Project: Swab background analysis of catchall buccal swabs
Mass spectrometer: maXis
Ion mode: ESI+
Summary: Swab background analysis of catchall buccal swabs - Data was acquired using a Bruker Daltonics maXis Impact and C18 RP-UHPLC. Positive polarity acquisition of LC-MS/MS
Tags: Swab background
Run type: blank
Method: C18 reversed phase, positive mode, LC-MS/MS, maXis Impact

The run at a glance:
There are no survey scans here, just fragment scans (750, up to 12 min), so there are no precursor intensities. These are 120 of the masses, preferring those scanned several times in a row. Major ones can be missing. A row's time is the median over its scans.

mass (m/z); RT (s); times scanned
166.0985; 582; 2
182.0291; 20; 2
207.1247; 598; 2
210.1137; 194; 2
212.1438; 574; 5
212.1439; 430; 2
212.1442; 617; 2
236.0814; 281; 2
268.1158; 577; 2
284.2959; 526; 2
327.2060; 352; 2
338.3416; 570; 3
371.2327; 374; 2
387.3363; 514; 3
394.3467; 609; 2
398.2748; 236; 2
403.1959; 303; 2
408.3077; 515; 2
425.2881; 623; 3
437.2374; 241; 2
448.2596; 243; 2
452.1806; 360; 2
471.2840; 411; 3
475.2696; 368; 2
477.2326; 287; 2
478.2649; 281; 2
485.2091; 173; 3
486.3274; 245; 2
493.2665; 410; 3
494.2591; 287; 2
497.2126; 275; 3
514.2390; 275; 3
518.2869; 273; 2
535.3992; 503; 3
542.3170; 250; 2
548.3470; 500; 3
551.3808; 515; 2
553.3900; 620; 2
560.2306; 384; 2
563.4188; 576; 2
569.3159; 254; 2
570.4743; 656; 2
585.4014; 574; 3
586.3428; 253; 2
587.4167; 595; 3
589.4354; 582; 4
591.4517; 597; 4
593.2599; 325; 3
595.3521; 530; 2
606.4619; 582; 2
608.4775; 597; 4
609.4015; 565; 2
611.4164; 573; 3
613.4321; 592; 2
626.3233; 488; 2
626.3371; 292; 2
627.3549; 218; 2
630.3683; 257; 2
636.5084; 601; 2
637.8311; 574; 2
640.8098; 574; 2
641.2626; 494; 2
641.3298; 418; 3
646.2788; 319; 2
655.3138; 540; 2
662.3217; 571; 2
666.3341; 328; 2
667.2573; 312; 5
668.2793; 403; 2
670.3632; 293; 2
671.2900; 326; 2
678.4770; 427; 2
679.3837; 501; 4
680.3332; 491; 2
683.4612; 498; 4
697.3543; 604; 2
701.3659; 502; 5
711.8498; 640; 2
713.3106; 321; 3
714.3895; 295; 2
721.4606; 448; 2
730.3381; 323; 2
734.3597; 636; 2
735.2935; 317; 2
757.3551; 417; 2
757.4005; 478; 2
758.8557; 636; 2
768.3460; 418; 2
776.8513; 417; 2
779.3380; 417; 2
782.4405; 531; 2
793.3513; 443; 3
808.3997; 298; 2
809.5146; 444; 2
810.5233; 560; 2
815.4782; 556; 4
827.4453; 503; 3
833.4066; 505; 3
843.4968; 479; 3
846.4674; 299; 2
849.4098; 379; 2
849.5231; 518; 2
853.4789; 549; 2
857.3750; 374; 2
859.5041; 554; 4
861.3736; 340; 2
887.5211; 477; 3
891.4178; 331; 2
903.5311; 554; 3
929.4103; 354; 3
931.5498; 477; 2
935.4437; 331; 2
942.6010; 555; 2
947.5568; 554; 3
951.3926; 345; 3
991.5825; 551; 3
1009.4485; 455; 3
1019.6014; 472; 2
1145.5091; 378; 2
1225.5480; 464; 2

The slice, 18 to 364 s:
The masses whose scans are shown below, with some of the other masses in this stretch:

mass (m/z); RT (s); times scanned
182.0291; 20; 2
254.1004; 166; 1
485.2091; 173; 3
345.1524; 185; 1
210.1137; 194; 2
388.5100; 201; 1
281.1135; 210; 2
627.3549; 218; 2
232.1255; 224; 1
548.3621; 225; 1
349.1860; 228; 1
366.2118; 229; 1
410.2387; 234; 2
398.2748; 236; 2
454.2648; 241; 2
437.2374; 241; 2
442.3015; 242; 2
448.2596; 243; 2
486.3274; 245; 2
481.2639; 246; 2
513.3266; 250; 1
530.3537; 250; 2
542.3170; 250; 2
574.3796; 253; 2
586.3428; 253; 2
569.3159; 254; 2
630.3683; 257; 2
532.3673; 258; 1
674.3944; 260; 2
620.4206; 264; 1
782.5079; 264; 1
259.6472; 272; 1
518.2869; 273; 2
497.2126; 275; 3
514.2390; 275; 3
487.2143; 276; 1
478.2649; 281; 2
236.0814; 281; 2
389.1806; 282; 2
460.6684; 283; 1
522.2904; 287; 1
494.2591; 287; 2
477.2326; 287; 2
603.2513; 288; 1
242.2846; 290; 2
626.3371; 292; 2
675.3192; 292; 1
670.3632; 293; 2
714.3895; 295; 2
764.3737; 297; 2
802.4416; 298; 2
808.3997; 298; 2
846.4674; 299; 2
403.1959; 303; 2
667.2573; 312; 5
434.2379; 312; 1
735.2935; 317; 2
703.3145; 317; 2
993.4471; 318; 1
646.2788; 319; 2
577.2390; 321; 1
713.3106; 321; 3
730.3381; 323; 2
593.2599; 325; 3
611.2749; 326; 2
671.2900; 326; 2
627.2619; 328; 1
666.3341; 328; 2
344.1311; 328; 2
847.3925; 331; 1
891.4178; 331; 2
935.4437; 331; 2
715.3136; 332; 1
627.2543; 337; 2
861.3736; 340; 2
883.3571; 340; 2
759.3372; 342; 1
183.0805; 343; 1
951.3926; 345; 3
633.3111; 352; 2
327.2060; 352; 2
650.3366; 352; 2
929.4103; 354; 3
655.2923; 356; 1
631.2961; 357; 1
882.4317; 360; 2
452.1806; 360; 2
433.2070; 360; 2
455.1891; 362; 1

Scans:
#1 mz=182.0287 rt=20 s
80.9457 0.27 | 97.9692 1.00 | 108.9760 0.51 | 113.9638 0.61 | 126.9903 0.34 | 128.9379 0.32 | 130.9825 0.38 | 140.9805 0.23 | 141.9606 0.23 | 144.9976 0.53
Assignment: Formula candidates: C8H8NO2S+, score 0.10. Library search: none.

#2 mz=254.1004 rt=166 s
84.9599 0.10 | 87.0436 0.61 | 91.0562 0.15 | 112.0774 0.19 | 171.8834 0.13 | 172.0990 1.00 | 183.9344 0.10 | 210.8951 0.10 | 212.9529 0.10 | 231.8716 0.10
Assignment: Small ions: 87.0436 C4H7O2+. Formula candidates: C12H16NO5+, score 0.27. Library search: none.

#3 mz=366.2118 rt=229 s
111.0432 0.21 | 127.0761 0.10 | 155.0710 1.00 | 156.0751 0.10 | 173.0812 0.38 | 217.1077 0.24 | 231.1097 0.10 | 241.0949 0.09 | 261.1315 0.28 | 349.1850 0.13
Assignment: Best ion formula, uncertain: C16H32NO8+.
Peak assignments: 349.1850 C16H29O8+ (NH3 lost) | 261.1315 C12H21O6+ (C4H11NO2 lost) | 241.0949 C8H17O8+ (C8H15N lost) | 217.1077 C10H17O5+ (C6H15NO3 lost) | 173.0812 C8H13O4+ (C8H19NO4 lost) | 155.0710 C8H11O3+ | 127.0761 C7H11O2+ | 111.0432 C6H7O2+
Candidates, with the chance of each: NCCOCCOCCOCCOCCOC(=O)CCCCC(=O)O as [M+H]+ 0.11 | CC(C)(C)OC(=O)COCCOCCOC(=O)CCCCC(=O)O as [M+NH4]+ 0.07 | not listed 0.82

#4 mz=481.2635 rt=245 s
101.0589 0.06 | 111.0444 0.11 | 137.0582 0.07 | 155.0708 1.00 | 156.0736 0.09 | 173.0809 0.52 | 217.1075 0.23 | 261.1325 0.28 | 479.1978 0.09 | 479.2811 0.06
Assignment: Ion C22H41O11+, likely [M+H]+ of C22H40O11; structure open.
Peak assignments: 261.1325 C12H21O6+ | 217.1075 C10H17O5+ | 173.0809 C8H13O4+ | 155.0708 C8H11O3+ | 137.0582 C8H9O2+ | 111.0444 C6H7O2+ | 101.0589 C5H9O2+
Candidates, with the chance of each: O=C1CCCCC(=O)OCCOCCOCCOCCOCCOCCOCCOCCO1 as [M+H]+ (in silico) 0.09 | O=C(CCCCC(=O)OCCOCCOCCOCCO)OCCOCCOCCOCCO as [M+H-H2O]+ 0.04 | not listed 0.87

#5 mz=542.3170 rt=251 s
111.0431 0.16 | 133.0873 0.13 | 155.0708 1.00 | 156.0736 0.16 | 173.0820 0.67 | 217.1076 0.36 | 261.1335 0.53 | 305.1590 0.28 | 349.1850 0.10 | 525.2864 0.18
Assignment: Ion C24H48NO12+, likely [M+NH4]+ of C24H44O12; structure open. Likely class: Carboxylic acids and derivatives.
Peak assignments: 525.2864 C24H45O12+ (NH3 lost) | 349.1850 C16H29O8+ (C8H19NO4 lost) | 305.1590 C14H25O7+ | 261.1335 C12H21O6+ | 217.1076 C10H17O5+ | 173.0820 C8H13O4+ | 155.0708 C8H11O3+ | 133.0873 C6H13O3+ | 111.0431 C6H7O2+

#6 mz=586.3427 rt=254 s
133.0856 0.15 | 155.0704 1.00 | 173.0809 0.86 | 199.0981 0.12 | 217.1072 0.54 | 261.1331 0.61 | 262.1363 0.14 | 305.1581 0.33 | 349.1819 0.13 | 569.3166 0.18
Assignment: Ion C26H52NO13+, likely [M+NH4]+ of C26H48O13; structure open.
Peak assignments: 569.3166 C26H49O13+ (NH3 lost) | 305.1581 C14H25O7+ | 261.1331 C12H21O6+ | 217.1072 C10H17O5+ | 199.0981 C10H15O4+ | 173.0809 C8H13O4+ | 155.0704 C8H11O3+ | 133.0856 C6H13O3+

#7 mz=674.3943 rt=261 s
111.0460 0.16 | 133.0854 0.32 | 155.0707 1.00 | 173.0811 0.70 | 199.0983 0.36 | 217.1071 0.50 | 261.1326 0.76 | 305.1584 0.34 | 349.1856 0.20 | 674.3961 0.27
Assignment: Ion C30H60NO15+, likely [M+NH4]+ of C30H56O15; structure open.
Peak assignments: 674.3961 C30H60NO15+ (precursor) | 349.1856 C16H29O8+ | 305.1584 C14H25O7+ | 261.1326 C12H21O6+ | 217.1071 C10H17O5+ | 199.0983 C10H15O4+ | 173.0811 C8H13O4+ | 155.0707 C8H11O3+ | 133.0854 C6H13O3+ | 111.0460 C6H7O2+

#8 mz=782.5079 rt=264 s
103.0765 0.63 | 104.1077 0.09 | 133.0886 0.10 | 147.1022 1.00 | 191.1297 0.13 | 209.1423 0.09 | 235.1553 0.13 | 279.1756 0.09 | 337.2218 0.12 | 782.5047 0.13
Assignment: Small ions: 104.1077 C5H14NO+. No confident formula. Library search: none.

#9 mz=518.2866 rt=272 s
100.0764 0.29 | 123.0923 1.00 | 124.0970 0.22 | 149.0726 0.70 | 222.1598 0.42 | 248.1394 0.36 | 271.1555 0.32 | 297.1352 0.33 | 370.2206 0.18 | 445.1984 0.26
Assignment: No confident formula. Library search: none.

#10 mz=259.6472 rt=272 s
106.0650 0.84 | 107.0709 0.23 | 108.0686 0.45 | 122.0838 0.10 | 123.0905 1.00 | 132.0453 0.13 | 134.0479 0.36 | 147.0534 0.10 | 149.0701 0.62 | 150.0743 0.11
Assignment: No confident formula. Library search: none.

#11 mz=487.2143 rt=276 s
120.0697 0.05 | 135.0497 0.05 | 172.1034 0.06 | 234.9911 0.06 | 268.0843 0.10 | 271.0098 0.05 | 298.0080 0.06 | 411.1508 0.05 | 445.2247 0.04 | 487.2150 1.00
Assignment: Composition C21H36NaO11+; not identified further. This ion alone may not settle the call.

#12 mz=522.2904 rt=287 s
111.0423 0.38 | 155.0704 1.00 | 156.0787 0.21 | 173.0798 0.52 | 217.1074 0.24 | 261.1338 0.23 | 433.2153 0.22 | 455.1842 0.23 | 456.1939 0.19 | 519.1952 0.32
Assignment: Formula candidates: C24H44NO11+, score 0.09. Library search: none.

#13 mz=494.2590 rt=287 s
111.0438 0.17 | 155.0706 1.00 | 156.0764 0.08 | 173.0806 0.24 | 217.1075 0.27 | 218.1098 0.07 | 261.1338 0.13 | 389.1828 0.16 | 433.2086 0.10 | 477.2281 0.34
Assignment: Ion C22H40NO11+, likely [M+NH4]+ of C22H36O11; structure open. Likely class: Carboxylic acids and derivatives.
Peak assignments: 477.2281 C22H37O11+ (NH3 lost) | 433.2086 C20H33O10+ (C2H7NO lost) | 389.1828 C18H29O9+ (C4H11NO2 lost) | 261.1338 C12H21O6+ | 217.1075 C10H17O5+ | 173.0806 C8H13O4+ | 155.0706 C8H11O3+ | 111.0438 C6H7O2+

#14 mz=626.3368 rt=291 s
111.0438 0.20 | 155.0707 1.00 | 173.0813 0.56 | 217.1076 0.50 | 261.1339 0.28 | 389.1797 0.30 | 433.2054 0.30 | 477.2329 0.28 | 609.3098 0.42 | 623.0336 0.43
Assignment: Ion C28H52NO14+, likely [M+NH4]+ of C28H48O14; structure open. Likely class: Carboxylic acids and derivatives.
Peak assignments: 609.3098 C28H49O14+ (NH3 lost) | 477.2329 C22H37O11+ (C6H15NO3 lost) | 433.2054 C20H33O10+ (C8H19NO4 lost) | 389.1797 C18H29O9+ | 261.1339 C12H21O6+ | 217.1076 C10H17O5+ | 173.0813 C8H13O4+ | 155.0707 C8H11O3+ | 111.0438 C6H7O2+

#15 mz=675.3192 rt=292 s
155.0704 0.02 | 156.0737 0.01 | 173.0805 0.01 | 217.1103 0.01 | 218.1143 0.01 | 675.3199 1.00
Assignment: Ion C30H52NaO15+, likely [M+Na]+ of C30H52O15; structure open. This ion alone may not settle the call.
Peak assignments: 675.3199 C30H52NaO15+ (precursor) | 155.0704 C8H11O3+

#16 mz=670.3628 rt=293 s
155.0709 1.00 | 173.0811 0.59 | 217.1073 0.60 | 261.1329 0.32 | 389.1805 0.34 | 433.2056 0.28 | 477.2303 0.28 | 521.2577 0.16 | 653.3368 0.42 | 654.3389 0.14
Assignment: Appears at about the same time as scan 15, and together they fit one molecule, C30H52O15, as [M+Na]+ there and [M+NH4]+ here. So this ion is probably C30H56NO15+.
Peak assignments: 653.3368 C30H53O15+ (NH3 lost) | 521.2577 C24H41O12+ (C6H15NO3 lost) | 477.2303 C22H37O11+ (C8H19NO4 lost) | 433.2056 C20H33O10+ | 389.1805 C18H29O9+ | 261.1329 C12H21O6+ | 217.1073 C10H17O5+ | 173.0811 C8H13O4+ | 155.0709 C8H11O3+

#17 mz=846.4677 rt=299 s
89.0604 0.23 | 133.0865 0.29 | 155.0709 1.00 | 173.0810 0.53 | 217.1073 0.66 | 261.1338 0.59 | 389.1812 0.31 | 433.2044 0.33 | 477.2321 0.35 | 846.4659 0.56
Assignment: Best ion formula, uncertain: C38H72NO19+.
Peak assignments: 846.4659 C38H72NO19+ (precursor) | 477.2321 C22H37O11+ | 389.1812 C18H29O9+ | 261.1338 C12H21O6+ | 217.1073 C10H17O5+ | 173.0810 C8H13O4+ | 155.0709 C8H11O3+ | 133.0865 C6H13O3+ | 89.0604 C4H9O2+

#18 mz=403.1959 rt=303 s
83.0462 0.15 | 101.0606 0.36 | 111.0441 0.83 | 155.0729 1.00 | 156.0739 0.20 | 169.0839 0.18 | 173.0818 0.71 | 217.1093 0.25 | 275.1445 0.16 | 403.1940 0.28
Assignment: Best ion formula, uncertain: C19H31O9+. This ion alone may not settle the call.
Peak assignments: 403.1940 C19H31O9+ (precursor) | 217.1093 C10H17O5+ (C9H14O4 lost) | 173.0818 C8H13O4+ | 111.0441 C6H7O2+ | 101.0606 C5H9O2+

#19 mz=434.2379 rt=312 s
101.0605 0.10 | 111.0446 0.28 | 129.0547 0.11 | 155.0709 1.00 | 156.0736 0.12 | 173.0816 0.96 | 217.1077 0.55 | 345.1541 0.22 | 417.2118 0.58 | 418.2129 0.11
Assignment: Ion C20H36NO9+, likely [M+NH4]+ of C20H32O9; structure open.
Peak assignments: 417.2118 C20H33O9+ (NH3 lost) | 345.1541 C16H25O8+ (C4H11NO lost) | 217.1077 C10H17O5+ | 173.0816 C8H13O4+ | 155.0709 C8H11O3+ | 129.0547 C6H9O3+ | 111.0446 C6H7O2+ | 101.0605 C5H9O2+
Candidates for C20H32O9 [M+NH4]+, with the chance of each: O=C1CCCCC(=O)OCCOCCOC(=O)CCCCC(=O)OCCCCO1 (in silico) 0.15 | not listed 0.85

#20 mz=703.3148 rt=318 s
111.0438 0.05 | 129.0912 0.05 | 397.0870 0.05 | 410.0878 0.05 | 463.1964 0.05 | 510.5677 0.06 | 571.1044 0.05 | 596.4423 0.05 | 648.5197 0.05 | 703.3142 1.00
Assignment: Best ion formula, uncertain: C31H52NaO16+. This ion alone may not settle the call.

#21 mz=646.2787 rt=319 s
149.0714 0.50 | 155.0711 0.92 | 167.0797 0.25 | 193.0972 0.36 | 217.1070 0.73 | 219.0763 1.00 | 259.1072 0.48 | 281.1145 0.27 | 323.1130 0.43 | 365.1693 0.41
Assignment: No confident formula. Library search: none.

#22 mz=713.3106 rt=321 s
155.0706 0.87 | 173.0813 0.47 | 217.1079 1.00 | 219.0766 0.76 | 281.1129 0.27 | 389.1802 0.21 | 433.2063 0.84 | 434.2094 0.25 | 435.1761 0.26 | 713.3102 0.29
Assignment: No confident formula. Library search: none.

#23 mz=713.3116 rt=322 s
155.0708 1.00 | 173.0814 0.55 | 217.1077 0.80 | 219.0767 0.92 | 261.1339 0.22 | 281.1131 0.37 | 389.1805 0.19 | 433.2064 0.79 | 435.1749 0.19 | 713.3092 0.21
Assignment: No confident formula. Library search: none.

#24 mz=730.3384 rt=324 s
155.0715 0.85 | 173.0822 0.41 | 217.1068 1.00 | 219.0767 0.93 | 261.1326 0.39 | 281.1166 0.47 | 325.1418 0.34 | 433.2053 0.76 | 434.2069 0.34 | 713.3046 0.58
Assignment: Formula candidates: C45H48NO8+, score 0.15. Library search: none.

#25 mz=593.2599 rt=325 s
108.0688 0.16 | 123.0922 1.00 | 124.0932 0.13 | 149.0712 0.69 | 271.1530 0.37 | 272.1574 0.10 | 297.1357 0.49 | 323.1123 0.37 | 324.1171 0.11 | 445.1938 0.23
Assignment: Formula candidates: C28H41N4O8S+, score 0.20. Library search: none.

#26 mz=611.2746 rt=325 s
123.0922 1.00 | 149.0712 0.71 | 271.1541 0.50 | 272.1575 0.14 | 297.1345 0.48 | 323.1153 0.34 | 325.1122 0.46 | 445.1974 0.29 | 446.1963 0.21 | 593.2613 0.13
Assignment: Neutral losses: H2O to 593.2613. No confident formula. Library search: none.

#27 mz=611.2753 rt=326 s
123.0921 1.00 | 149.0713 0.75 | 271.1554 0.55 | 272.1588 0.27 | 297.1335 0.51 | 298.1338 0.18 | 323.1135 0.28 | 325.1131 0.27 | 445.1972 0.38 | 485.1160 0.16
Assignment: Formula candidates: C36H39N2O7+, score 0.15. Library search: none.

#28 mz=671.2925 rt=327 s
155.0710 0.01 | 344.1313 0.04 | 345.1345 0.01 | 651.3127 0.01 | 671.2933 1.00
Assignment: Ion C30H48NaO15+, likely [M+Na]+ of C30H48O15; structure open. Likely class: Carboxylic acids and derivatives. This ion alone may not settle the call.
Peak assignments: 671.2933 C30H48NaO15+ (precursor) | 155.0710 C8H11O3+

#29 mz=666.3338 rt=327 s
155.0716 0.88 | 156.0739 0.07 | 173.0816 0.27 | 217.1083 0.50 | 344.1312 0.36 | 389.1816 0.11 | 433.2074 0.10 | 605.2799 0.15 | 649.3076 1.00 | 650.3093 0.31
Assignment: Appears at about the same time as scan 28, and the two masses fit one molecule, C30H48O15, as [M+Na]+ there and [M+NH4]+ here. So this ion is probably C30H52NO15+.
Peak assignments: 649.3076 C30H49O15+ (NH3 lost) | 605.2799 C28H45O14+ (C2H7NO lost) | 433.2074 C20H33O10+ | 389.1816 C18H29O9+ | 217.1083 C10H17O5+ | 173.0816 C8H13O4+ | 155.0716 C8H11O3+

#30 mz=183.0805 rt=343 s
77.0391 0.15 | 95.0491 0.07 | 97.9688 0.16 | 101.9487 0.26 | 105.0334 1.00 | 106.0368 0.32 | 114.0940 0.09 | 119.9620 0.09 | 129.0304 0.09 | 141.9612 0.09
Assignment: [M+H]+ of C13H10O; best candidate, uncertain: Benzophenone, O=C(c1ccccc1)c1ccccc1. Likely class: Benzene and substituted derivatives.
Peak assignments: 105.0334 C7H5O+ (C6H6 lost) | 95.0491 C6H7O+ (C7H4 lost) | 77.0391 C6H5+ (C7H6O lost)
Candidates for C13H10O [M+H]+, with the chance of each: Benzophenone, O=C(c1ccccc1)c1ccccc1 0.57 | not listed 0.43

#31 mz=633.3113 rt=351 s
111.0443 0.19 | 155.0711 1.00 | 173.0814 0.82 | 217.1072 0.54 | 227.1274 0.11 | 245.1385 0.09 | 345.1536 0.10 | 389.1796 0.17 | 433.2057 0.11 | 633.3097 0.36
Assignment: Best ion formula, uncertain: C30H49O14+.
Peak assignments: 633.3097 C30H49O14+ (precursor) | 433.2057 C20H33O10+ | 389.1796 C18H29O9+ | 345.1536 C16H25O8+ | 245.1385 C12H21O5+ | 227.1274 C12H19O4+ | 217.1072 C10H17O5+ | 173.0814 C8H13O4+ | 155.0711 C8H11O3+ | 111.0443 C6H7O2+

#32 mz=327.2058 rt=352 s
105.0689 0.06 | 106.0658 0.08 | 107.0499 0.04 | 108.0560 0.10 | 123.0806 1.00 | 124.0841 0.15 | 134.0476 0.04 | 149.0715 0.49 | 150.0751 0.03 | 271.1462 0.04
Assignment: Ion C20H27N2O2+, likely [M+H]+ of C20H26N2O2; structure open. Likely class: Benzene and substituted derivatives.
Peak assignments: 271.1462 C16H19N2O2+ (C4H8 lost) | 149.0715 C8H9N2O+ (C12H18O lost) | 123.0806 C8H11O+ | 107.0499 C7H7O+ | 106.0658 C7H8N+ | 105.0689 C8H9+

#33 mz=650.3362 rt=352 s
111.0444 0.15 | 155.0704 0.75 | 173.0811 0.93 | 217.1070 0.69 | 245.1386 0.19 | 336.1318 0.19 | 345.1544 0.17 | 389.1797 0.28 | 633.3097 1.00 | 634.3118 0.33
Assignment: Composition C30H52NO14+; not identified further. Likely class: Carboxylic acids and derivatives.
Peak assignments: 633.3097 C30H49O14+ (NH3 lost) | 389.1797 C18H29O9+ | 345.1544 C16H25O8+ | 336.1318 C13H22NO9+ | 245.1386 C12H21O5+ | 217.1070 C10H17O5+ | 173.0811 C8H13O4+ | 155.0704 C8H11O3+ | 111.0444 C6H7O2+

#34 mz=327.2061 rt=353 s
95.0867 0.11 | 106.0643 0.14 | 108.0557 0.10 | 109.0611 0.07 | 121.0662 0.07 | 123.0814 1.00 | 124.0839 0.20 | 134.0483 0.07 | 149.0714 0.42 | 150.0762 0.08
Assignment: Ion C20H27N2O2+, likely [M+H]+ of C20H26N2O2; structure open. Likely class: Benzene and substituted derivatives. This scan alone may not settle the call.
Peak assignments: 149.0714 C8H9N2O+ (C12H18O lost) | 123.0814 C8H11O+ | 121.0662 C8H9O+ | 106.0643 C7H8N+ | 95.0867 C7H11+

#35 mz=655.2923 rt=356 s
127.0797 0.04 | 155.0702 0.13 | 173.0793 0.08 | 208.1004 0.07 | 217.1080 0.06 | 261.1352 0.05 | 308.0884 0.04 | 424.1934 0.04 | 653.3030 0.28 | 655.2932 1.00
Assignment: Composition C30H48NaO14+; not identified further. This ion alone may not settle the call.

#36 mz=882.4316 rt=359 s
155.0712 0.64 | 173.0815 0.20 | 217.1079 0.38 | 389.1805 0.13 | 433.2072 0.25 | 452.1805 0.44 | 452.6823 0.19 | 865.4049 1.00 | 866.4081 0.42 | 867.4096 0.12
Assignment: Best ion formula, uncertain: C40H68NO20+.
Peak assignments: 865.4049 C40H65O20+ (NH3 lost) | 452.1805 C18H30NO12+ | 433.2072 C20H33O10+ | 389.1805 C18H29O9+ | 217.1079 C10H17O5+ | 173.0815 C8H13O4+ | 155.0712 C8H11O3+

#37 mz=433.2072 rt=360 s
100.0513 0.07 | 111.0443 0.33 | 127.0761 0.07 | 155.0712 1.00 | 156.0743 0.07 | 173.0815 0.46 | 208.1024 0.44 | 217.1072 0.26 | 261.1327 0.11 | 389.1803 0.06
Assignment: [M+H]+ of C20H32O10; a weak lead is 1,4,7,14,17,20-hexaoxacyclohexacosane-8,13,21,26-tetrone, O=C1CCCCC(=O)OCCOCCOC(=O)CCCCC(=O)OCCOCCO1 or something close to it. Likely class: Carboxylic acids and derivatives.
Peak assignments: 389.1803 C18H29O9+ (C2H4O lost) | 261.1327 C12H21O6+ (C8H12O4 lost) | 217.1072 C10H17O5+ | 173.0815 C8H13O4+ | 155.0712 C8H11O3+ | 127.0761 C7H11O2+ | 111.0443 C6H7O2+
Candidates for C20H32O10 [M+H]+, with the chance of each: 1,4,7,14,17,20-hexaoxacyclohexacosane-8,13,21,26-tetrone, O=C1CCCCC(=O)OCCOCCOC(=O)CCCCC(=O)OCCOCCO1 0.38 | not listed 0.62

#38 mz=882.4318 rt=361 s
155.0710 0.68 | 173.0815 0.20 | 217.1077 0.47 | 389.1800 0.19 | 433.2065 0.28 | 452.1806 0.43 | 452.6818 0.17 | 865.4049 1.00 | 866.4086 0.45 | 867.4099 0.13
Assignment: Comes out with scan 37, and the two masses fit one molecule, C20H32O10, as [M+H]+ there and [2M+NH4]+ here. The ion is then C40H68NO20+.
Peak assignments: 865.4049 C40H65O20+ (NH3 lost) | 452.1806 C18H30NO12+ | 217.1077 C10H17O5+ | 173.0815 C8H13O4+ | 155.0710 C8H11O3+

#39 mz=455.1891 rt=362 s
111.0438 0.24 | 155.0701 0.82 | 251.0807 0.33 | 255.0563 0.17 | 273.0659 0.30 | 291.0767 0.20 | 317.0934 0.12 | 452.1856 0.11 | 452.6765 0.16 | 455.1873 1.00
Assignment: Composition C20H32NaO10+; not identified further. This ion alone may not settle the call.

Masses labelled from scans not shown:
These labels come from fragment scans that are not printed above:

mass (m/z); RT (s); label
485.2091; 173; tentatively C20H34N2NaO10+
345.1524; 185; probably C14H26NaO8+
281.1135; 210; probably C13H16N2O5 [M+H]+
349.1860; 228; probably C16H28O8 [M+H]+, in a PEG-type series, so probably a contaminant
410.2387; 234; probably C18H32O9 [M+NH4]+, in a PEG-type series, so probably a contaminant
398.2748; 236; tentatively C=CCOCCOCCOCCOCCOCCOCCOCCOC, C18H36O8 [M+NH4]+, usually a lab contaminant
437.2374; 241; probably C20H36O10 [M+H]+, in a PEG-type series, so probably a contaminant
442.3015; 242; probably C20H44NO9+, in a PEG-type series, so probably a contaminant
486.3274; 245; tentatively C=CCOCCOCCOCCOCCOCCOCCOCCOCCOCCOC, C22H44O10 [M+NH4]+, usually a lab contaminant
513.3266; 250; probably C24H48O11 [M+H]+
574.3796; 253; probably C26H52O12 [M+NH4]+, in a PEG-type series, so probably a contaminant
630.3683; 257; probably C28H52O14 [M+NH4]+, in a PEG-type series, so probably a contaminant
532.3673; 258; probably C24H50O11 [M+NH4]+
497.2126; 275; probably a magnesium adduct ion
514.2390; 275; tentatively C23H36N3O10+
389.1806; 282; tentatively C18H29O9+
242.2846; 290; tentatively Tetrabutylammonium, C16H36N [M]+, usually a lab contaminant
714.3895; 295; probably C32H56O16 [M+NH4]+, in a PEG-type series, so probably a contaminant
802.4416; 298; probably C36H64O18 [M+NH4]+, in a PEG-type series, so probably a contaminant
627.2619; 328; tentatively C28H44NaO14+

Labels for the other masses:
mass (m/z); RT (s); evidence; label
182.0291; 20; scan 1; unlabelled
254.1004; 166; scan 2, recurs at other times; unlabelled (perhaps background, or a peak's tail)
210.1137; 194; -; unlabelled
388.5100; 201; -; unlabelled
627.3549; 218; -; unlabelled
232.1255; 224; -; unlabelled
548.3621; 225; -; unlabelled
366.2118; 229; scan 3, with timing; probably [M+NH4]+ of the molecule that gives 349.1860 (C16H28O8), in a PEG-type series, so probably a contaminant
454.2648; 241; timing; probably [M+NH4]+ of the molecule that gives 437.2374 (C20H36O10), in a PEG-type series, so probably a contaminant
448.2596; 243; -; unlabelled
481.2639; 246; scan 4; probably C22H40O11 [M+H]+, in a PEG-type series, so probably a contaminant
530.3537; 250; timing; probably [M+NH4]+ of the molecule that gives 513.3266 (C24H48O11)
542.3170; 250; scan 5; probably C24H44O12 [M+NH4]+, in a PEG-type series, so probably a contaminant
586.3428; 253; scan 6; probably C26H48O13 [M+NH4]+, in a PEG-type series, so probably a contaminant
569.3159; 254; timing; probably [M+H]+ of the molecule that gives 586.3428 (C26H48O13), in a PEG-type series, so probably a contaminant
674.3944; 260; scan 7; probably C30H56O15 [M+NH4]+, in a PEG-type series, so probably a contaminant
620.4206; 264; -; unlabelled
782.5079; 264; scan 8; unlabelled
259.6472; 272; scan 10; unlabelled
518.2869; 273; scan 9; unlabelled
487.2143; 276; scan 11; probably C21H36NaO11+
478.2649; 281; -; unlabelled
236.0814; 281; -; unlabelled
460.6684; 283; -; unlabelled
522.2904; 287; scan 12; unlabelled
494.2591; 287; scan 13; probably C22H36O11 [M+NH4]+
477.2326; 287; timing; probably [M+H]+ of the molecule that gives 494.2591 (C22H36O11)
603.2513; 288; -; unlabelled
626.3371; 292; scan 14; probably C28H48O14 [M+NH4]+, in a PEG-type series, so probably a contaminant
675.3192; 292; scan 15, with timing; probably [M+Na]+ of the molecule that gives 670.3632 (C30H52O15), in a PEG-type series, so probably a contaminant
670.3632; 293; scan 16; probably C30H52O15 [M+NH4]+, in a PEG-type series, so probably a contaminant
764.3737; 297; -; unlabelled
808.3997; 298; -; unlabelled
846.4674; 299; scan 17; tentatively C38H72NO19+, in a PEG-type series, so probably a contaminant
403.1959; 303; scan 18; tentatively C19H31O9+
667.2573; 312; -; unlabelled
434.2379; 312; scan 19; probably C20H32O9 [M+NH4]+
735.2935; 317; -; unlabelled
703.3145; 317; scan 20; tentatively C31H52NaO16+
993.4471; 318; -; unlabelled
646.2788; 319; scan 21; unlabelled
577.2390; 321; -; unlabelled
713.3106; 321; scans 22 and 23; unlabelled
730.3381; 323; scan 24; unlabelled
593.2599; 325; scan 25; unlabelled
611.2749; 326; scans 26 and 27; unlabelled
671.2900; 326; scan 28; probably C30H48O15 [M+Na]+
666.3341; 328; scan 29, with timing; probably [M+NH4]+ of the molecule that gives 671.2900 (C30H48O15)
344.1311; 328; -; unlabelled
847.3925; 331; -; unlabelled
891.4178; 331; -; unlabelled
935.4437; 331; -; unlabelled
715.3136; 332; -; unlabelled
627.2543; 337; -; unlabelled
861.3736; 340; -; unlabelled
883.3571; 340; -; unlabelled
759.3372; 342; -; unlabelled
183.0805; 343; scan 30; tentatively Benzophenone, C13H10O [M+H]+, usually a lab contaminant
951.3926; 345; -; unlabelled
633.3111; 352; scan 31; tentatively C30H49O14+
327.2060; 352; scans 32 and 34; probably C20H26N2O2 [M+H]+
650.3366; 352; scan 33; C30H52NO14+
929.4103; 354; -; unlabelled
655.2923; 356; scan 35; probably C30H48NaO14+
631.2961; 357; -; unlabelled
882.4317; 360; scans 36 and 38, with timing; probably [2M+NH4]+ of the molecule that gives 433.2070 (C20H32O10), usually a lab contaminant
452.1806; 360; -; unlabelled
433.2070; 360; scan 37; tentatively 1,4,7,14,17,20-hexaoxacyclohexacosane-8,13,21,26-tetrone or an isomer, C20H32O10 [M+H]+, usually a lab contaminant
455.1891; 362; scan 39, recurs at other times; probably C20H32NaO10+ (perhaps background, or a peak's tail)

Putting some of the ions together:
- At 228 s, 2 masses probably come from one molecule, C16H28O8, in a PEG-type series, so probably a contaminant: 349.1860 [M+H]+ and 366.2118 [M+NH4]+.
- At 241 s, 2 masses probably come from one molecule, C20H36O10, in a PEG-type series, so probably a contaminant: 437.2374 [M+H]+ and 454.2648 [M+NH4]+.
- At 250 s, 2 masses probably come from one molecule, C24H48O11: 513.3266 [M+H]+ and 530.3537 [M+NH4]+.
- At 253 s, 2 masses probably come from one molecule, C26H48O13, in a PEG-type series, so probably a contaminant: 586.3428 [M+NH4]+ and 569.3159 [M+H]+.
- At 287 s, 2 masses probably come from one molecule, C22H36O11: 494.2591 [M+NH4]+ and 477.2326 [M+H]+.
- At 293 s, 2 masses probably come from one molecule, C30H52O15, in a PEG-type series, so probably a contaminant: 670.3632 [M+NH4]+ and 675.3192 [M+Na]+.
- At 326 s, 2 masses probably come from one molecule, C30H48O15: 671.2900 [M+Na]+ and 666.3341 [M+NH4]+.
- At 360 s, 2 masses probably come from one molecule, tentatively 1,4,7,14,17,20-hexaoxacyclohexacosane-8,13,21,26-tetrone or an isomer (C20H32O10), usually a lab contaminant: 433.2070 [M+H]+ and 882.4317 [2M+NH4]+.